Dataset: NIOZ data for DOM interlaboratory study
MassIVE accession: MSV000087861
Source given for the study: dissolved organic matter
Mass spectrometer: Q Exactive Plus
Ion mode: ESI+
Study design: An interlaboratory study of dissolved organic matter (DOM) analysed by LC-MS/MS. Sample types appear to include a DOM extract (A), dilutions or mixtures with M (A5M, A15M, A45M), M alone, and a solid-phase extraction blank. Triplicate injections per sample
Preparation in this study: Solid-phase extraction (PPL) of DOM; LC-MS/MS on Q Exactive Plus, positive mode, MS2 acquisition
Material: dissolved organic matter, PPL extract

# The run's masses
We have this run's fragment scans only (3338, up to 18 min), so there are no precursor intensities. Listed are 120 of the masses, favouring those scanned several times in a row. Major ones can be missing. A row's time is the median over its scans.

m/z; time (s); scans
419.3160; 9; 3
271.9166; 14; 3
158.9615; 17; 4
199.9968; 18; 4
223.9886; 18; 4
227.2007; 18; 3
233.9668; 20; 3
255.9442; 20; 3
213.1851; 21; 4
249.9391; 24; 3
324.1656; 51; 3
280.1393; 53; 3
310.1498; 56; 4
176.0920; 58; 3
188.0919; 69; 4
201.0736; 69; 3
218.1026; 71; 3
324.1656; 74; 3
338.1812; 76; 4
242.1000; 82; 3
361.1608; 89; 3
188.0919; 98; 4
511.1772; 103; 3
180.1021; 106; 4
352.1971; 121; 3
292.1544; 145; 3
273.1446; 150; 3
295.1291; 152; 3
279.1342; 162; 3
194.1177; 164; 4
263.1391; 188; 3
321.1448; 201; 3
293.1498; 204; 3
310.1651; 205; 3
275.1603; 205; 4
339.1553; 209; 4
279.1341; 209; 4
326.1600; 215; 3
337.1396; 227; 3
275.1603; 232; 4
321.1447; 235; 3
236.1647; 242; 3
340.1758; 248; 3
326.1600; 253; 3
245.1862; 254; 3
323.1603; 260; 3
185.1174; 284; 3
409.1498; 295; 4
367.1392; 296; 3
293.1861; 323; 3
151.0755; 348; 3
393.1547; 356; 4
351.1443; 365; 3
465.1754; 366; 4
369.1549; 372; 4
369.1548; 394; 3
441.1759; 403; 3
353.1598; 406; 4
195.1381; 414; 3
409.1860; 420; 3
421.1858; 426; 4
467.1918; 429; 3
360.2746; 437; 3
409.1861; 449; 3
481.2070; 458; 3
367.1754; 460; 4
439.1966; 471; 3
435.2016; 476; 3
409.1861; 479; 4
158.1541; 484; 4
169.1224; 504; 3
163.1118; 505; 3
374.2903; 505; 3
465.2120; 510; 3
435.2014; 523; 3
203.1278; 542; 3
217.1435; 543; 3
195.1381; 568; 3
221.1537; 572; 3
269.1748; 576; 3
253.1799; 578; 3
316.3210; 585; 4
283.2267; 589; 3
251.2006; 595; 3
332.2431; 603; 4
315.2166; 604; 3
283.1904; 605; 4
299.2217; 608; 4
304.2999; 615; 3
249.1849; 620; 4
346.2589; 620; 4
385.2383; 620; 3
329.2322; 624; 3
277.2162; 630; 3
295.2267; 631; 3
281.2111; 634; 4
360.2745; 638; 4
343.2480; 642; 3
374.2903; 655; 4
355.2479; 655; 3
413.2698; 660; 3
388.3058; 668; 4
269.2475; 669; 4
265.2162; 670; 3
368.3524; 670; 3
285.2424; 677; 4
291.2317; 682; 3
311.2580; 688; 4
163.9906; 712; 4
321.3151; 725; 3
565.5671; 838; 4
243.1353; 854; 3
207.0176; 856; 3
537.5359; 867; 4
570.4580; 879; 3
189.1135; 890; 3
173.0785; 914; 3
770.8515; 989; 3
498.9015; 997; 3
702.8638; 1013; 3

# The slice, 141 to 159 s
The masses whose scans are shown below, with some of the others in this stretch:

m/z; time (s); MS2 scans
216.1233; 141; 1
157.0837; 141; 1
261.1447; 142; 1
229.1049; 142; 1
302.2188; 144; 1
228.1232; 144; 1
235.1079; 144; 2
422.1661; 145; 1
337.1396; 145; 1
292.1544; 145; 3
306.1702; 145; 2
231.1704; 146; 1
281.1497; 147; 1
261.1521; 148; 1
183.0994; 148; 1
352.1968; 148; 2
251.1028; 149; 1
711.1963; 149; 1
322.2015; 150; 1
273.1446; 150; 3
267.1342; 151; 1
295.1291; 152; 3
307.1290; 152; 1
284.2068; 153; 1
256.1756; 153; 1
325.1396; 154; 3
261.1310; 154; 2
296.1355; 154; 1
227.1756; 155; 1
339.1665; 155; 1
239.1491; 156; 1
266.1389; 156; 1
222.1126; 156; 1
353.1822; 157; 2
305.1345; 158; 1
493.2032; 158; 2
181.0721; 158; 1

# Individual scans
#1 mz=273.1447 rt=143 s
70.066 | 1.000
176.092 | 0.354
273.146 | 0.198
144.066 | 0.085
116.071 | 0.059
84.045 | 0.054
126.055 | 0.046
C12H21N2O5+; most likely C12H20N2O5 as [M+H]+. No structure assigned. (p = 0.99). Class: Carboxylic acids and derivatives.
Fragment ions: m/z 273.146 C12H21N2O5+ precursor | m/z 176.092 C7H14NO4+ (C5H7NO lost) | m/z 144.066 C6H10NO3+ | m/z 126.055 C6H8NO2+ | m/z 116.071 C5H10NO2+ | m/z 84.045 C4H6NO+ | m/z 70.066 C4H8N+

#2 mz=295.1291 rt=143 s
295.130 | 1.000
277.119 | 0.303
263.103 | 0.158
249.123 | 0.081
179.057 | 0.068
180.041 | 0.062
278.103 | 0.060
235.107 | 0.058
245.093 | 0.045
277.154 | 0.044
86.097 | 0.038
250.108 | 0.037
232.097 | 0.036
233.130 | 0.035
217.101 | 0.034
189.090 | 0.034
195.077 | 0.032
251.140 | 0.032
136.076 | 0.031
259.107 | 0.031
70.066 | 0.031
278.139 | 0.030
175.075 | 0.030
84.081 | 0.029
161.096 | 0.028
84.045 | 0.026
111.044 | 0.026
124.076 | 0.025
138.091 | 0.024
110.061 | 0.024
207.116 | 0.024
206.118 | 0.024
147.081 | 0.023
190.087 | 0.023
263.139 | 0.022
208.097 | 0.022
Best ion formula, uncertain: C14H19N2O5+. (p = 0.81).
Fragment ions: m/z 295.130 C14H19N2O5+ precursor | m/z 278.103 C14H16NO5+ (NH3 lost) | m/z 277.119 C14H17N2O4+ (H2O lost) | m/z 263.103 C13H15N2O4+ (CH4O lost) | m/z 251.140 C13H19N2O3+ (CO2 lost) | m/z 250.108 C13H16NO4+ (CH3NO lost) | m/z 249.123 C13H17N2O3+ (CH2O2 lost) | m/z 245.093 C13H13N2O3+ | m/z 233.130 C13H17N2O2+ (CH2O3 lost) | m/z 232.097 C13H14NO3+ (CH5NO2 lost) | m/z 208.097 C11H14NO3+ (C3H5NO2 lost) | m/z 206.118 C12H16NO2+ (C2H3NO3 lost) | m/z 195.077 C9H11N2O3+ | m/z 190.087 C11H12NO2+ | m/z 175.075 C11H11O2+ | m/z 161.096 C11H13O+ | m/z 147.081 C10H11O+ | m/z 138.091 C8H12NO+ | m/z 136.076 C8H10NO+ | m/z 124.076 C7H10NO+ | m/z 111.044 C6H7O2+ | m/z 110.061 C6H8NO+ | m/z 86.097 C5H12N+ | m/z 84.081 C5H10N+ | m/z 84.045 C4H6NO+ | m/z 70.066 C4H8N+

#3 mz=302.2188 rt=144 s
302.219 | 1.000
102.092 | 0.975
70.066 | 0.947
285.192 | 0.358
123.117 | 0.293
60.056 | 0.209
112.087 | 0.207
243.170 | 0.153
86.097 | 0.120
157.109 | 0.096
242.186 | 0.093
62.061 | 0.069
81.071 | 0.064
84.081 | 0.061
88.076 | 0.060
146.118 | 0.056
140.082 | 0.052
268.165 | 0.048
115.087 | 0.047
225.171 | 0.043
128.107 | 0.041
C13H28N5O3+; most likely C13H27N5O3 as [M+H]+. No structure assigned. (p = 0.98). Class: Carboxylic acids and derivatives.
Fragment ions: m/z 302.219 C13H28N5O3+ precursor | m/z 285.192 C13H25N4O3+ (NH3 lost) | m/z 243.170 C12H23N2O3+ (CH5N3 lost) | m/z 242.186 C12H24N3O2+ (CH4N2O lost) | m/z 225.171 C11H21N4O+ (C2H7NO2 lost) | m/z 157.109 C6H13N4O+ | m/z 146.118 C7H16NO2+ | m/z 140.082 C6H10N3O+ | m/z 128.107 C7H14NO+ | m/z 123.117 C9H15+ | m/z 115.087 C5H11N2O+ | m/z 112.087 C5H10N3+ | m/z 102.092 C5H12NO+ | m/z 88.076 C4H10NO+ | m/z 86.097 C5H12N+ | m/z 84.081 C5H10N+ | m/z 81.071 C6H9+ | m/z 70.066 C4H8N+

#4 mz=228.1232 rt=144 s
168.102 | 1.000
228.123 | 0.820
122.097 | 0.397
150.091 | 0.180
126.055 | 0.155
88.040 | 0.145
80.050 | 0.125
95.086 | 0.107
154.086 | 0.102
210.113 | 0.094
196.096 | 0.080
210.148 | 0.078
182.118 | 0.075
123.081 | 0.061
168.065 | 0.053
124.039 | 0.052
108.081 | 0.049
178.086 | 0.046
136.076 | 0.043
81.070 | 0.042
C11H18NO4+; most likely C11H17NO4 as [M+H]+. No structure assigned. (p = 0.70). Class: Carboxylic acids and derivatives.
Fragment ions: m/z 228.123 C11H18NO4+ precursor | m/z 210.113 C11H16NO3+ (H2O lost) | m/z 182.118 C10H16NO2+ (CH2O2 lost) | m/z 178.086 C10H12NO2+ | m/z 168.102 C9H14NO2+ (C2H4O2 lost) | m/z 154.086 C8H12NO2+ (C3H6O2 lost) | m/z 150.091 C9H12NO+ (C2H6O3 lost) | m/z 136.076 C8H10NO+ (C3H8O3 lost) | m/z 126.055 C6H8NO2+ | m/z 124.039 C6H6NO2+ | m/z 123.081 C8H11O+ | m/z 122.097 C8H12N+ | m/z 108.081 C7H10N+ | m/z 95.086 C7H11+ | m/z 88.040 C3H6NO2+ | m/z 81.070 C6H9+ | m/z 80.050 C5H6N+

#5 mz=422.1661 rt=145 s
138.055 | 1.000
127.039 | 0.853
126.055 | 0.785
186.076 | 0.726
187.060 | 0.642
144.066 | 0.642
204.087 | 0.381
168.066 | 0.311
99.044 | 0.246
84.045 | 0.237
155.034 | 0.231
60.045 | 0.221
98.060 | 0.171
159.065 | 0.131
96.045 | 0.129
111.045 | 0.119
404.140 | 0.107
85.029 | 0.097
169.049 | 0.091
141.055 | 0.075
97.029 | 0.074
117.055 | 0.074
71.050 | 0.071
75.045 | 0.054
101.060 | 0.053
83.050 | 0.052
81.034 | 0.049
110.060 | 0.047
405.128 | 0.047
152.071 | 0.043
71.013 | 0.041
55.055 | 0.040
Composition C17H28NO11+; not identified further. (p = 1.00). Class: Organooxygen compounds.
Fragment ions: m/z 204.087 C8H14NO5+ | m/z 187.060 C8H11O5+ | m/z 186.076 C8H12NO4+ | m/z 169.049 C8H9O4+ | m/z 168.066 C8H10NO3+ | m/z 159.065 C7H11O4+ | m/z 155.034 C7H7O4+ | m/z 152.071 C8H10NO2+ | m/z 144.066 C6H10NO3+ | m/z 141.055 C7H9O3+ | m/z 138.055 C7H8NO2+ | m/z 127.039 C6H7O3+ | m/z 126.055 C6H8NO2+ | m/z 117.055 C5H9O3+ | m/z 111.045 C6H7O2+ | m/z 110.060 C6H8NO+ | m/z 101.060 C5H9O2+ | m/z 99.044 C5H7O2+ | m/z 98.060 C5H8NO+ | m/z 97.029 C5H5O2+ | m/z 96.045 C5H6NO+ | m/z 85.029 C4H5O2+ | m/z 84.045 C4H6NO+ | m/z 83.050 C5H7O+ | m/z 81.034 C5H5O+ | m/z 75.045 C3H7O2+ | m/z 71.050 C4H7O+ | m/z 71.013 C3H3O2+ | m/z 60.045 C2H6NO+ | m/z 55.055 C4H7+

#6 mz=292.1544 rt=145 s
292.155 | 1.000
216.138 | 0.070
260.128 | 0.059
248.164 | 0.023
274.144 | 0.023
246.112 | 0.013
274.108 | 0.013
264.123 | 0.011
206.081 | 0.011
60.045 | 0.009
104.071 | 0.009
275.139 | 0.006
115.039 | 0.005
Composition C16H22NO4+; not identified further. (p = 1.00).
Fragment ions: m/z 292.155 C16H22NO4+ precursor | m/z 274.144 C16H20NO3+ (H2O lost) | m/z 264.123 C14H18NO4+ (C2H4 lost) | m/z 260.128 C15H18NO3+ (CH4O lost) | m/z 216.138 C14H18NO+ (C2H4O3 lost) | m/z 206.081 C11H12NO3+ (C5H10O lost) | m/z 115.039 C5H7O3+ | m/z 104.071 C4H10NO2+ | m/z 60.045 C2H6NO+

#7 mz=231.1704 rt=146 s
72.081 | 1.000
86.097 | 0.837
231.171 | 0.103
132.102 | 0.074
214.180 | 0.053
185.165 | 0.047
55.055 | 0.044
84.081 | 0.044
Level 3: C11H22N2O3 | [M+H]+ | ValylIsoleucine or isomer | CCC(C)C(NC(=O)C(N)C(C)C)C(=O)O. Class: Carboxylic acids and derivatives.
Fragment ions: m/z 231.171 C11H23N2O3+ precursor | m/z 185.165 C10H21N2O+ (CH2O2 lost) | m/z 132.102 C6H14NO2+ (C5H9NO lost) | m/z 86.097 C5H12N+ | m/z 84.081 C5H10N+ | m/z 72.081 C4H10N+ | m/z 55.055 C4H7+

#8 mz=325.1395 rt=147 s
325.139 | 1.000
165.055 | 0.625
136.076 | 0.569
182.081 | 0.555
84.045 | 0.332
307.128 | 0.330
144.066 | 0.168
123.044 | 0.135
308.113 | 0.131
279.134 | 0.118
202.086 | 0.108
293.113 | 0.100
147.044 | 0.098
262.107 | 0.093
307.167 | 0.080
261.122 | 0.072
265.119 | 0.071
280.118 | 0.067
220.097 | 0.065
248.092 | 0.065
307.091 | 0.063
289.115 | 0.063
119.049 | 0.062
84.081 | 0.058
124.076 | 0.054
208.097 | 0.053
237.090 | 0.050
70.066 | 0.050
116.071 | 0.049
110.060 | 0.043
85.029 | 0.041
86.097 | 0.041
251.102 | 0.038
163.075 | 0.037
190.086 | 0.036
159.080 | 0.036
C15H21N2O6+; most likely C15H20N2O6 as [M+H]+. No structure assigned. (p = 0.96). Class: Carboxylic acids and derivatives.
Fragment ions: m/z 325.139 C15H21N2O6+ precursor | m/z 308.113 C15H18NO6+ (NH3 lost) | m/z 279.134 C14H19N2O4+ (CH2O2 lost) | m/z 265.119 C13H17N2O4+ (C2H4O2 lost) | m/z 248.092 C13H14NO4+ (C2H7NO2 lost) | m/z 220.097 C12H14NO3+ | m/z 208.097 C11H14NO3+ | m/z 202.086 C12H12NO2+ | m/z 190.086 C11H12NO2+ | m/z 182.081 C9H12NO3+ | m/z 165.055 C9H9O3+ | m/z 163.075 C10H11O2+ | m/z 159.080 C11H11O+ | m/z 147.044 C9H7O2+ | m/z 144.066 C6H10NO3+ | m/z 136.076 C8H10NO+ | m/z 124.076 C7H10NO+ | m/z 123.044 C7H7O2+ | m/z 119.049 C8H7O+ | m/z 116.071 C5H10NO2+ | m/z 110.060 C6H8NO+ | m/z 86.097 C5H12N+ | m/z 85.029 C4H5O2+ | m/z 84.081 C5H10N+ | m/z 84.045 C4H6NO+ | m/z 70.066 C4H8N+

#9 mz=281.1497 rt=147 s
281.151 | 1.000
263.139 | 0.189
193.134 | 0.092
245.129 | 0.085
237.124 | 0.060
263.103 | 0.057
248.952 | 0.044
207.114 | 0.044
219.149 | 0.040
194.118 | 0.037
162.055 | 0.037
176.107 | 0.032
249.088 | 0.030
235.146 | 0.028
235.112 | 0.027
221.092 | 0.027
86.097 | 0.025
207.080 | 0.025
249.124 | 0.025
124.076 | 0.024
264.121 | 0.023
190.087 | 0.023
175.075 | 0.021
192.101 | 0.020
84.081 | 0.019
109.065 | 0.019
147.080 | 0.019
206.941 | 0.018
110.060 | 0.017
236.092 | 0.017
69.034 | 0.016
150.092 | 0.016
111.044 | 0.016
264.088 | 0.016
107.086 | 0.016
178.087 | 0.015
Composition C14H21N2O4+; not identified further. (p = 0.97).
Fragment ions: m/z 281.151 C14H21N2O4+ precursor | m/z 263.139 C14H19N2O3+ (H2O lost) | m/z 249.124 C13H17N2O3+ (CH4O lost) | m/z 245.129 C14H17N2O2+ (2 H2O lost) | m/z 237.124 C12H17N2O3+ (C2H4O lost) | m/z 236.092 C12H14NO4+ (C2H7N lost) | m/z 221.092 C11H13N2O3+ (C3H8O lost) | m/z 219.149 C13H19N2O+ (CH2O3 lost) | m/z 207.114 C11H15N2O2+ (C3H6O2 lost) | m/z 194.118 C11H16NO2+ (C3H5NO2 lost) | m/z 193.134 C11H17N2O+ (C3H4O3 lost) | m/z 190.087 C11H12NO2+ (C3H9NO2 lost) | m/z 178.087 C10H12NO2+ | m/z 162.055 C9H8NO2+ | m/z 150.092 C9H12NO+ | m/z 147.080 C10H11O+ | m/z 124.076 C7H10NO+ | m/z 111.044 C6H7O2+ | m/z 110.060 C6H8NO+ | m/z 109.065 C7H9O+ | m/z 107.086 C8H11+ | m/z 86.097 C5H12N+ | m/z 84.081 C5H10N+ | m/z 69.034 C4H5O+

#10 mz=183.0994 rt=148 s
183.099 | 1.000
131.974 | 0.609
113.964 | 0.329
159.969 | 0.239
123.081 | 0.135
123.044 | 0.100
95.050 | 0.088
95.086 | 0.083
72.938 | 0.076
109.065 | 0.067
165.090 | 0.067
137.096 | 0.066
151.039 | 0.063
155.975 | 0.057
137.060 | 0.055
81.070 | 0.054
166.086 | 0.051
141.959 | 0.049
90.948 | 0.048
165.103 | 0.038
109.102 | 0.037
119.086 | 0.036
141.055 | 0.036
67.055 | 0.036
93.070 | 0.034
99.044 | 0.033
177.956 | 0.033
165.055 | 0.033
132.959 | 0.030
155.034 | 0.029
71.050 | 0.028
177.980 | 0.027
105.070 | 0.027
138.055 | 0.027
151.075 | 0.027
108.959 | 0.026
Neutral losses: H2O to 165.090. Fragments with one fitting formula: 123.044 C7H7O2+, 109.065 C7H9O+. Formula: undetermined. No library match.

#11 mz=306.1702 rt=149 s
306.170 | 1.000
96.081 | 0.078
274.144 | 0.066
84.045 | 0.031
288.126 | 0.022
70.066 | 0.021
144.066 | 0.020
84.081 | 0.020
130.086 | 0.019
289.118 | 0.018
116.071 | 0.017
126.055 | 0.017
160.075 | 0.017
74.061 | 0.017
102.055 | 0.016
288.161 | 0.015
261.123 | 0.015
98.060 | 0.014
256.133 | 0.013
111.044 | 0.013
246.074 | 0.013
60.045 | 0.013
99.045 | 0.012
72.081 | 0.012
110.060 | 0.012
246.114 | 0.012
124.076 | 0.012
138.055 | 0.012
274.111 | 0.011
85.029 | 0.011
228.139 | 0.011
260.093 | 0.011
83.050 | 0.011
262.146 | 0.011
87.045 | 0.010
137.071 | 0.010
Composition C17H24NO4+; not identified further. (p = 0.98).
Fragment ions: m/z 306.170 C17H24NO4+ precursor | m/z 288.161 C17H22NO3+ (H2O lost) | m/z 274.144 C16H20NO3+ (CH4O lost) | m/z 256.133 C16H18NO2+ | m/z 246.114 C14H16NO3+ (C3H8O lost) | m/z 228.139 C15H18NO+ (C2H6O3 lost) | m/z 160.075 C10H10NO+ | m/z 144.066 C6H10NO3+ | m/z 138.055 C7H8NO2+ | m/z 130.086 C6H12NO2+ | m/z 126.055 C6H8NO2+ | m/z 124.076 C7H10NO+ | m/z 116.071 C5H10NO2+ | m/z 111.044 C6H7O2+ | m/z 110.060 C6H8NO+ | m/z 102.055 C4H8NO2+ | m/z 99.045 C5H7O2+ | m/z 98.060 C5H8NO+ | m/z 96.081 C6H10N+ | m/z 87.045 C4H7O2+ | m/z 85.029 C4H5O2+ | m/z 84.081 C5H10N+ | m/z 84.045 C4H6NO+ | m/z 83.050 C5H7O+ | m/z 74.061 C3H8NO+ | m/z 72.081 C4H10N+ | m/z 70.066 C4H8N+ | m/z 60.045 C2H6NO+

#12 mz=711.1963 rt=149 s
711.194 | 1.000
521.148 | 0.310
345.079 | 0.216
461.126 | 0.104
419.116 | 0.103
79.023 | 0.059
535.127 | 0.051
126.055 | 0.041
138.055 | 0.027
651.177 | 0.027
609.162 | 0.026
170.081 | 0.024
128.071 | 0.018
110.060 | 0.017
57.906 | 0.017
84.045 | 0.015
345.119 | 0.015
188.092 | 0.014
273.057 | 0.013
Fragments with one fitting formula: 170.081 C8H12NO3+, 138.055 C7H8NO2+, 128.071 C6H10NO2+, 126.055 C6H8NO2+, 110.060 C6H8NO+. Formula: undetermined. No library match.

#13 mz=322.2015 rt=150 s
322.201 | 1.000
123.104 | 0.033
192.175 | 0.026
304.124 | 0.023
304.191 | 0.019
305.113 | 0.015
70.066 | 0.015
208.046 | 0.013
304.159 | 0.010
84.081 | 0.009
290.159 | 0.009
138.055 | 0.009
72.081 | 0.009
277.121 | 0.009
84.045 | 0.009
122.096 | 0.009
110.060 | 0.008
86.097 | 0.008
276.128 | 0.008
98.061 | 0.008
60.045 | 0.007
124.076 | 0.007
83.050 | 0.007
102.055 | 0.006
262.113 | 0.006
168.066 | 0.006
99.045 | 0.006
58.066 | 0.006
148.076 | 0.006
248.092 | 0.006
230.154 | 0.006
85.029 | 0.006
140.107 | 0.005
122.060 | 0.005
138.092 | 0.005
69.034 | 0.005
Composition C18H28NO4+; not identified further. (p = 0.95).
Fragment ions: m/z 322.201 C18H28NO4+ precursor | m/z 304.191 C18H26NO3+ (H2O lost) | m/z 230.154 C15H20NO+ (C3H8O3 lost) | m/z 192.175 C13H22N+ | m/z 168.066 C8H10NO3+ | m/z 148.076 C9H10NO+ | m/z 140.107 C8H14NO+ | m/z 138.092 C8H12NO+ | m/z 138.055 C7H8NO2+ | m/z 124.076 C7H10NO+ | m/z 122.096 C8H12N+ | m/z 122.060 C7H8NO+ | m/z 110.060 C6H8NO+ | m/z 102.055 C4H8NO2+ | m/z 99.045 C5H7O2+ | m/z 98.061 C5H8NO+ | m/z 86.097 C5H12N+ | m/z 85.029 C4H5O2+ | m/z 84.081 C5H10N+ | m/z 84.045 C4H6NO+ | m/z 83.050 C5H7O+ | m/z 72.081 C4H10N+ | m/z 70.066 C4H8N+ | m/z 69.034 C4H5O+ | m/z 60.045 C2H6NO+ | m/z 58.066 C3H8N+

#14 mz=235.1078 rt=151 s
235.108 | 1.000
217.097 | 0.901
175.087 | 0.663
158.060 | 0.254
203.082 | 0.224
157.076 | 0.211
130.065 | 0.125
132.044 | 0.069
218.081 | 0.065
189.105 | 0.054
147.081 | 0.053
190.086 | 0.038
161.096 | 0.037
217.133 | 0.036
Composition C12H15N2O3+; not identified further. (p = 1.00).
Fragment ions: m/z 235.108 C12H15N2O3+ precursor | m/z 218.081 C12H12NO3+ (NH3 lost) | m/z 217.097 C12H13N2O2+ (H2O lost) | m/z 203.082 C11H11N2O2+ (CH4O lost) | m/z 190.086 C11H12NO2+ (CH3NO lost) | m/z 175.087 C10H11N2O+ (C2H4O2 lost) | m/z 161.096 C11H13O+ (CH2N2O2 lost) | m/z 158.060 C10H8NO+ (C2H7NO2 lost) | m/z 157.076 C10H9N2+ (C2H6O3 lost) | m/z 147.081 C10H11O+ (C2H4N2O2 lost) | m/z 132.044 C8H6NO+ | m/z 130.065 C9H8N+

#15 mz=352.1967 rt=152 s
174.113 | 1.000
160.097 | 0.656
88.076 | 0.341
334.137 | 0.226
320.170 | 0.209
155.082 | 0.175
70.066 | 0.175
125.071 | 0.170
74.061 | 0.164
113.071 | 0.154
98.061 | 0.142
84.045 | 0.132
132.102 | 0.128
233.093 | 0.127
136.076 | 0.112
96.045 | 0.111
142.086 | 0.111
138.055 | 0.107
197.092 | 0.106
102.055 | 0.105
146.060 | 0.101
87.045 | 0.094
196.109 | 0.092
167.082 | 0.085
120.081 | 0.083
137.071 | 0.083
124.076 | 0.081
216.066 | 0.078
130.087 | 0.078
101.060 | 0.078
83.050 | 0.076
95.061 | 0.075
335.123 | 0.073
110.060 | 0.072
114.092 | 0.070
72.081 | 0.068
C15H30NO8+; most likely C15H29NO8 as [M+H]+. No structure assigned. (p = 0.93). Class: Organooxygen compounds.
Fragment ions: m/z 174.113 C8H16NO3+ | m/z 160.097 C7H14NO3+ | m/z 146.060 C9H8NO+ | m/z 142.086 C7H12NO2+ | m/z 138.055 C7H8NO2+ | m/z 136.076 C8H10NO+ | m/z 132.102 C6H14NO2+ | m/z 130.087 C6H12NO2+ | m/z 124.076 C7H10NO+ | m/z 120.081 C8H10N+ | m/z 114.092 C6H12NO+ | m/z 110.060 C6H8NO+ | m/z 102.055 C4H8NO2+ | m/z 101.060 C5H9O2+ | m/z 98.061 C5H8NO+ | m/z 96.045 C5H6NO+ | m/z 88.076 C4H10NO+ | m/z 87.045 C4H7O2+ | m/z 84.045 C4H6NO+ | m/z 83.050 C5H7O+ | m/z 74.061 C3H8NO+ | m/z 72.081 C4H10N+ | m/z 70.066 C4H8N+

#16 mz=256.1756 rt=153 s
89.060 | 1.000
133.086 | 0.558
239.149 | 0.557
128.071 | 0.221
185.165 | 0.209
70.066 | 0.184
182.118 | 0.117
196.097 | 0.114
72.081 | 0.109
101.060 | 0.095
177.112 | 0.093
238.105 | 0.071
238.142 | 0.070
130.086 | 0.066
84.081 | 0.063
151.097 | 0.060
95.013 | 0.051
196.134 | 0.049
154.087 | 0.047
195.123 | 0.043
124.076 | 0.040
Composition C10H26NO6+; not identified further. (p = 1.00). Class: Organooxygen compounds.
Fragment ions: m/z 239.149 C10H23O6+ (NH3 lost) | m/z 195.123 C8H19O5+ (C2H7NO lost) | m/z 177.112 C8H17O4+ | m/z 154.087 C8H12NO2+ | m/z 151.097 C6H15O4+ | m/z 133.086 C6H13O3+ | m/z 101.060 C5H9O2+ | m/z 95.013 C5H3O2+ | m/z 89.060 C4H9O2+

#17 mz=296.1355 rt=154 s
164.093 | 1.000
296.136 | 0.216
C12H18N5O4+; most likely C12H17N5O4 as [M+H]+. No structure assigned. (p = 0.99).
Fragment ions: m/z 296.136 C12H18N5O4+ precursor | m/z 164.093 C7H10N5+
Structure candidates for C12H17N5O4 [M+H]+, most likely first: 0.11 N6,N6-Dimethyladenosine, CN(C)c1ncnc2c1ncn2C1OC(CO)C(O)C1O | 0.07 n6-ethyladenosine, CCNc1ncnc2c1ncn2C1OC(CO)C(O)C1O | 0.82 other

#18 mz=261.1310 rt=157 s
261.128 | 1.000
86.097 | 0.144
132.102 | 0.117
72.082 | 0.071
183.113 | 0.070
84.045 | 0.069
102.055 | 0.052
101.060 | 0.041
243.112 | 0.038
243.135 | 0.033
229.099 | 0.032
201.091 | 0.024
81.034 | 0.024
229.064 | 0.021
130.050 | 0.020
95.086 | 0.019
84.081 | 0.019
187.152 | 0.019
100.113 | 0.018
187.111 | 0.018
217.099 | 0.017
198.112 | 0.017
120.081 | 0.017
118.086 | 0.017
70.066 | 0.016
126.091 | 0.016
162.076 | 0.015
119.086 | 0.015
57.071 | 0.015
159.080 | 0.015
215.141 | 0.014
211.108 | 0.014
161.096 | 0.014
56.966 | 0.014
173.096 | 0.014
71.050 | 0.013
Fragments with one fitting formula: 132.102 C6H14NO2+, 126.091 C7H12NO+, 120.081 C8H10N+, 119.086 C9H11+, 118.086 C5H12NO2+, 102.055 C4H8NO2+, 100.113 C6H14N+, 95.086 C7H11+, 86.097 C5H12N+, 84.081 C5H10N+, 84.045 C4H6NO+, 81.034 C5H5O+, 72.082 C4H10N+, 71.050 C4H7O+, 70.066 C4H8N+. Commonly read as 86.097 (leucine or isoleucine immonium), 84.045 (glutamate or glutamine fragment), though other structures fit. Formula: undetermined. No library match.

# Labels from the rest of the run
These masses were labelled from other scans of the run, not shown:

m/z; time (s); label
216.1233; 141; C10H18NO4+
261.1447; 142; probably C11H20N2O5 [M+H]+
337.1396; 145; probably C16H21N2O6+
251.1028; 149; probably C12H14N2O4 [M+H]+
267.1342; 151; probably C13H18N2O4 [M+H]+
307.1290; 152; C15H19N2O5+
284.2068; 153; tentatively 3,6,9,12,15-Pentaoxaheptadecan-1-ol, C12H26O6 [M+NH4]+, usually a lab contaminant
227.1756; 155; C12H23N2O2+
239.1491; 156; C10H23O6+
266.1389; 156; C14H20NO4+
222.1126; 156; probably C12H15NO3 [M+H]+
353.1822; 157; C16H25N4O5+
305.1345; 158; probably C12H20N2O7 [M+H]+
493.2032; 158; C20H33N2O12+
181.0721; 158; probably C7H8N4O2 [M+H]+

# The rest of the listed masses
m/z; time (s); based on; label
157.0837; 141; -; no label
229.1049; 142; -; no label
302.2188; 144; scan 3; probably C13H27N5O3 [M+H]+
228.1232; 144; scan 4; probably C11H17NO4 [M+H]+
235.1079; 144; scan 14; C12H15N2O3+
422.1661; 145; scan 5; C17H28NO11+
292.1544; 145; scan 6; C16H22NO4+
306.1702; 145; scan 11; C17H24NO4+
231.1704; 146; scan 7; tentatively ValylIsoleucine or an isomer, C11H22N2O3 [M+H]+
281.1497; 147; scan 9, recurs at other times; C14H21N2O4+ (perhaps background, or a peak's tail)
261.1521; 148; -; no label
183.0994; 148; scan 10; no label
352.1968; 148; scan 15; probably C15H29NO8 [M+H]+
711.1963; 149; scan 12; no label
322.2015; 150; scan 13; C18H28NO4+
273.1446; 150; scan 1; probably C12H20N2O5 [M+H]+
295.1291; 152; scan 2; tentatively C14H19N2O5+
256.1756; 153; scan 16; C10H26NO6+, in a PEG-type series, so probably a contaminant
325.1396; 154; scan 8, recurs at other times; probably C15H20N2O6 [M+H]+ (perhaps background, or a peak's tail)
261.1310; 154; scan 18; no label
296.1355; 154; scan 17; probably C12H17N5O4 [M+H]+
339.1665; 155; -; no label